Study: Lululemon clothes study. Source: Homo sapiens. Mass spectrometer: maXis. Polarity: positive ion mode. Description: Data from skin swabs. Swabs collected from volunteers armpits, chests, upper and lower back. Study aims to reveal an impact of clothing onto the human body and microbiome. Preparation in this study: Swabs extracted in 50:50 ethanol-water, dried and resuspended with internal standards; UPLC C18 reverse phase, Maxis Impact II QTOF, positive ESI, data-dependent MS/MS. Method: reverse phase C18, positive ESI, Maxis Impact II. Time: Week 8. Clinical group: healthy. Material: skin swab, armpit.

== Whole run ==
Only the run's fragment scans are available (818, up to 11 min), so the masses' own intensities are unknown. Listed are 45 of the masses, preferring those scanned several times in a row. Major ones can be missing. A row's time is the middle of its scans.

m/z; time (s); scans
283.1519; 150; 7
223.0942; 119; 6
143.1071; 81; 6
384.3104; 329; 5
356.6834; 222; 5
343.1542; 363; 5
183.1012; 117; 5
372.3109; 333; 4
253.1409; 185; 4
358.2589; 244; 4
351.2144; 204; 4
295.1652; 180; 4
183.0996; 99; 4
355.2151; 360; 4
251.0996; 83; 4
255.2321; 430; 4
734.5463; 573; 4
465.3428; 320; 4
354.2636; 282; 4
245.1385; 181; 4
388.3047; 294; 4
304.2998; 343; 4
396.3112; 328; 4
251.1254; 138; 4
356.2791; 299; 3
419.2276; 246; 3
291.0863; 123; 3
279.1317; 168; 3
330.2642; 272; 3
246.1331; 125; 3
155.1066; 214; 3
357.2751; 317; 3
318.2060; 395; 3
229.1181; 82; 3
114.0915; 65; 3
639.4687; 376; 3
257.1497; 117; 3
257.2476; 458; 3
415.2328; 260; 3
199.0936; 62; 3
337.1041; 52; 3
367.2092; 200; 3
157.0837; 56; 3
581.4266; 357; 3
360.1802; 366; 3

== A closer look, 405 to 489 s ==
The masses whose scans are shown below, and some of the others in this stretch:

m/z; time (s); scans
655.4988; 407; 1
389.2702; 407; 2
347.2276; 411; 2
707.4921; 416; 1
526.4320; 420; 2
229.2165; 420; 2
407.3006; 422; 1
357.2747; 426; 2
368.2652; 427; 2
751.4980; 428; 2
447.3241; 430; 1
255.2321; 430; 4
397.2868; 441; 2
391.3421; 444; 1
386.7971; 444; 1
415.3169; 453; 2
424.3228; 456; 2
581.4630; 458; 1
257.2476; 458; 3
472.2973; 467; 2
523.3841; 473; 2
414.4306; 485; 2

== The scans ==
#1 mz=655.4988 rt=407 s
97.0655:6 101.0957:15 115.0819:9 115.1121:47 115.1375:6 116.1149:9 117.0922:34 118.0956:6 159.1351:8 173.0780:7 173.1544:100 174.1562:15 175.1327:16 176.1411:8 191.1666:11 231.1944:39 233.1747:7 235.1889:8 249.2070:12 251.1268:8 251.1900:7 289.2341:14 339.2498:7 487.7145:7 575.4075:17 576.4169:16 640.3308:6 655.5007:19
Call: Likely formula C34H70O11 ([M+H]+, ion C34H71O11+). Confidence 0.92. Likely class: Organooxygen compounds.
Fragment ions:
- 97.0655 C6H9O+
- 101.0957 C6H13O+
- 115.1121 C7H15O+
- 117.0922 C6H13O2+
- 173.1544 C10H21O2+
- 175.1327 C9H19O3+
- 231.1944 C13H27O3+
- 233.1747 C12H25O4+
- 235.1889 C12H27O4+
- 249.2070 C13H29O4+
- 251.1268 C14H19O4+
- 289.2341 C16H33O4+
- 339.2498 C20H35O4+
- 655.5007 C34H71O11+ (precursor)
Ranked candidates for C34H70O11 [M+H]+:
- CCCCOC(C)COC(C)COC(C)COC(C)COC(C)COC(C)COC(C)COC(C)COC(C)COC(C)CO, p=0.23
- CCCCOCC(C)OCC(C)OCC(C)OCC(C)OCC(C)OCC(C)OCC(C)OCC(C)OCC(C)OCC(C)O (in silico), p=0.08
- not listed, p=0.69

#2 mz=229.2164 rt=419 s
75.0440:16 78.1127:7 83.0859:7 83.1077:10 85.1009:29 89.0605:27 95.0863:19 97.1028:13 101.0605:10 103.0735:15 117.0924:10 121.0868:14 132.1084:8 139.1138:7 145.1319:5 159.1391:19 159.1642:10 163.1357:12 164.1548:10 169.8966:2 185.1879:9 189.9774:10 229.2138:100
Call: Ion formula C14H29O2+; adduct and structure open. Confidence 0.98. Likely class: Fatty Acyls.
Fragment ions:
- 75.0440 C3H7O2+
- 83.0859 C6H11+
- 85.1009 C6H13+
- 95.0863 C7H11+
- 97.1028 C7H13+
- 101.0605 C5H9O2+
- 103.0735 C5H11O2+
- 117.0924 C6H13O2+
- 159.1391 C9H19O2+
- 185.1879 C12H25O+
- 229.2138 C14H29O2+ (precursor)

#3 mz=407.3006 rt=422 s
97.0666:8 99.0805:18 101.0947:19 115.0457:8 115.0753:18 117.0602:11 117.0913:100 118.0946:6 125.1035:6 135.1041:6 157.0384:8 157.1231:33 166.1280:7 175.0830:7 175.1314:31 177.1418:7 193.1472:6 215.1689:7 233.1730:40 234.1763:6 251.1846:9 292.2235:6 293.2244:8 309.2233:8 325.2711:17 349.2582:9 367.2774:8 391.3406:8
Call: Ion formula C21H43O7+; adduct and structure open. Confidence 0.99. Likely class: Organooxygen compounds.
Fragment ions:
- 97.0666 C6H9O+
- 99.0805 C6H11O+
- 101.0947 C6H13O+
- 115.0753 C6H11O2+
- 117.0913 C6H13O2+
- 157.1231 C9H17O2+
- 175.1314 C9H19O3+
- 233.1730 C12H25O4+
- 251.1846 C12H27O5+
- 325.2711 C20H37O3+
- 349.2582 C18H37O6+
Ranked candidates:
- PPG (7), CC(O)COC(C)COC(C)COC(C)COC(C)COC(C)COC(C)CO as [M+H-H2O]+, p=0.07
- C=CCOCC(C)OCC(C)OCC(C)OCC(C)OCC(C)OCC(C)O as [M+H]+, p=0.03
- not listed, p=0.90

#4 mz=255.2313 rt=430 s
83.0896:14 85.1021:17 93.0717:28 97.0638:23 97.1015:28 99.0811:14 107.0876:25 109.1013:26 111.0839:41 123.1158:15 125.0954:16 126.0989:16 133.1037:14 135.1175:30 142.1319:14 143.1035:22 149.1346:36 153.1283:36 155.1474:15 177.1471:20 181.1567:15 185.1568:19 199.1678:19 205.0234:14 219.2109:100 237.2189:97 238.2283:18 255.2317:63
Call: Ion formula C16H31O2+; adduct and structure open. Confidence 1.00.
Fragment ions:
- 85.1021 C6H13+
- 93.0717 C7H9+
- 97.0638 C6H9O+
- 97.1015 C7H13+
- 99.0811 C6H11O+
- 109.1013 C8H13+
- 123.1158 C9H15+
- 125.0954 C8H13O+
- 135.1175 C10H15+
- 153.1283 C10H17O+
- 181.1567 C12H21O+
- 199.1678 C12H23O2+
- 219.2109 C16H27+
- 237.2189 C16H29O+
- 255.2317 C16H31O2+ (precursor)

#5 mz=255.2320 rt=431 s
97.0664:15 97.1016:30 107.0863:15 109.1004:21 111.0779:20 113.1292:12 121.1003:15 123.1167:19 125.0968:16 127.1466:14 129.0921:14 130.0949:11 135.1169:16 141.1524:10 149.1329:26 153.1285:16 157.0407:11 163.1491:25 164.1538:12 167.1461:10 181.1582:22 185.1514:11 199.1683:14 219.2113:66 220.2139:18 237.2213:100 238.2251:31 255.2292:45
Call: Ion formula C16H31O2+; adduct and structure open. Confidence 1.00.
Fragment ions:
- 97.0664 C6H9O+
- 97.1016 C7H13+
- 107.0863 C8H11+
- 109.1004 C8H13+
- 121.1003 C9H13+
- 123.1167 C9H15+
- 125.0968 C8H13O+
- 127.1466 C9H19+
- 129.0921 C7H13O2+
- 135.1169 C10H15+
- 153.1285 C10H17O+
- 181.1582 C12H21O+
- 199.1683 C12H23O2+
- 219.2113 C16H27+
- 237.2213 C16H29O+
- 255.2292 C16H31O2+ (precursor)

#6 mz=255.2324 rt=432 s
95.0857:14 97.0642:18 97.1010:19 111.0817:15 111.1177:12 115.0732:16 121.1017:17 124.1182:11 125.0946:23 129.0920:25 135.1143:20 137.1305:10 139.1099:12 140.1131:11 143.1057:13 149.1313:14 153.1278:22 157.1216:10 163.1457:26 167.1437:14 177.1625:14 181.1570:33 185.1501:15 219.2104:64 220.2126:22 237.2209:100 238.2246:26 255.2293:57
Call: Ion formula C16H31O2+; adduct and structure open. Confidence 1.00.
Fragment ions:
- 95.0857 C7H11+
- 97.0642 C6H9O+
- 97.1010 C7H13+
- 111.0817 C7H11O+
- 111.1177 C8H15+
- 121.1017 C9H13+
- 125.0946 C8H13O+
- 129.0920 C7H13O2+
- 139.1099 C9H15O+
- 143.1057 C8H15O2+
- 153.1278 C10H17O+
- 157.1216 C9H17O2+
- 167.1437 C11H19O+
- 177.1625 C13H21+
- 181.1570 C12H21O+
- 219.2104 C16H27+
- 237.2209 C16H29O+
- 255.2293 C16H31O2+ (precursor)

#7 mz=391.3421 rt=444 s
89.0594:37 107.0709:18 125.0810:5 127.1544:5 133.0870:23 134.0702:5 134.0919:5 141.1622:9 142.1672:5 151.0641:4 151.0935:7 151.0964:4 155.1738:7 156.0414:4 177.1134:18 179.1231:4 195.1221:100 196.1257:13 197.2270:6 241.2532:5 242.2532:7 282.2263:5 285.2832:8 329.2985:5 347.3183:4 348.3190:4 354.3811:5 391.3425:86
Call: Likely formula C22H46O5 ([M+H]+, ion C22H47O5+). Confidence 0.94. Likely class: Organooxygen compounds.
Fragment ions:
- 107.0709 C4H11O3+
- 141.1622 C10H21+
- 151.0964 C6H15O4+
- 195.1221 C8H19O5+
- 197.2270 C14H29+
- 241.2532 C16H33O+
- 347.3183 C20H43O4+
- 391.3425 C22H47O5+ (precursor)
Ranked candidates for C22H46O5 [M+H]+:
- 2-[2-[2-(2-tetradecoxyethoxy)ethoxy]ethoxy]ethanol, CCCCCCCCCCCCCCOCCOCCOCCOCCO, p=0.48
- not listed, p=0.52

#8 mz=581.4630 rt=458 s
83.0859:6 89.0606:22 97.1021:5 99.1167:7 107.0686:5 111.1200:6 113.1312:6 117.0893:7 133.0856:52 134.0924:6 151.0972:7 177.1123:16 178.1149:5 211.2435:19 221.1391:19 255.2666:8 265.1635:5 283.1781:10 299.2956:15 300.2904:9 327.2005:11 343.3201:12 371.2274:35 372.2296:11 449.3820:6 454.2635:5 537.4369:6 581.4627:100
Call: Likely formula C31H64O9 ([M+H]+, ion C31H65O9+). Confidence 0.92.
Fragment ions:
- 83.0859 C6H11+
- 97.1021 C7H13+
- 99.1167 C7H15+
- 107.0686 C4H11O3+
- 113.1312 C8H17+
- 117.0893 C6H13O2+
- 151.0972 C6H15O4+
- 211.2435 C15H31+
- 255.2666 C17H35O+
- 265.1635 C12H25O6+
- 283.1781 C12H27O7+
- 299.2956 C19H39O2+
- 327.2005 C14H31O8+
- 343.3201 C21H43O3+
- 371.2274 C16H35O9+
- 449.3820 C25H53O6+
- 537.4369 C29H61O8+
- 581.4627 C31H65O9+ (precursor)
Ranked candidates for C31H64O9 [M+H]+:
- CCCCCCCCCCCCCCCOCCOCCOCCOCCOCCOCCOCCOCCO, p=0.28
- not listed, p=0.72

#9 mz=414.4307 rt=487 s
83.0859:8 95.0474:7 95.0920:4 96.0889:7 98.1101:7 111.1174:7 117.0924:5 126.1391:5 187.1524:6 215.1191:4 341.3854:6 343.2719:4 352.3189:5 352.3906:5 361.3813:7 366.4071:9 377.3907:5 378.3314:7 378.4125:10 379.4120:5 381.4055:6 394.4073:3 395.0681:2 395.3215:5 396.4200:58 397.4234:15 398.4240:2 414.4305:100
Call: Best ion formula, uncertain: C26H56NO2+. Confidence 0.60.
Fragment ions:
- 83.0859 C6H11+
- 111.1174 C8H15+
- 117.0924 C6H13O2+
- 352.3906 C24H50N+
- 361.3813 C26H49+
- 366.4071 C25H52N+
- 378.4125 C26H52N+
- 396.4200 C26H54NO+
- 414.4305 C26H56NO2+ (precursor)

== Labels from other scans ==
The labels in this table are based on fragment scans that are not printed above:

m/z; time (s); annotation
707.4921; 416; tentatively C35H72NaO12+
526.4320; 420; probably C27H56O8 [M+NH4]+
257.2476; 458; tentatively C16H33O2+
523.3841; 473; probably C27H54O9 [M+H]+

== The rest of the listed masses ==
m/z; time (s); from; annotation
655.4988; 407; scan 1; probably C34H70O11 [M+H]+
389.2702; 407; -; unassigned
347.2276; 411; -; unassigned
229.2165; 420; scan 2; C14H29O2+
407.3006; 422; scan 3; C21H43O7+
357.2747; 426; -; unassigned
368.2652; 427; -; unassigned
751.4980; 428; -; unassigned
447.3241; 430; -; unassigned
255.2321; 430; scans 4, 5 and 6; C16H31O2+
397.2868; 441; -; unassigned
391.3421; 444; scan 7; probably C22H46O5 [M+H]+
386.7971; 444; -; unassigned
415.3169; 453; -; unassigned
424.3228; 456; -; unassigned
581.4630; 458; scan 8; probably C31H64O9 [M+H]+
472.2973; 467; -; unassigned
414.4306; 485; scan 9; tentatively C26H56NO2+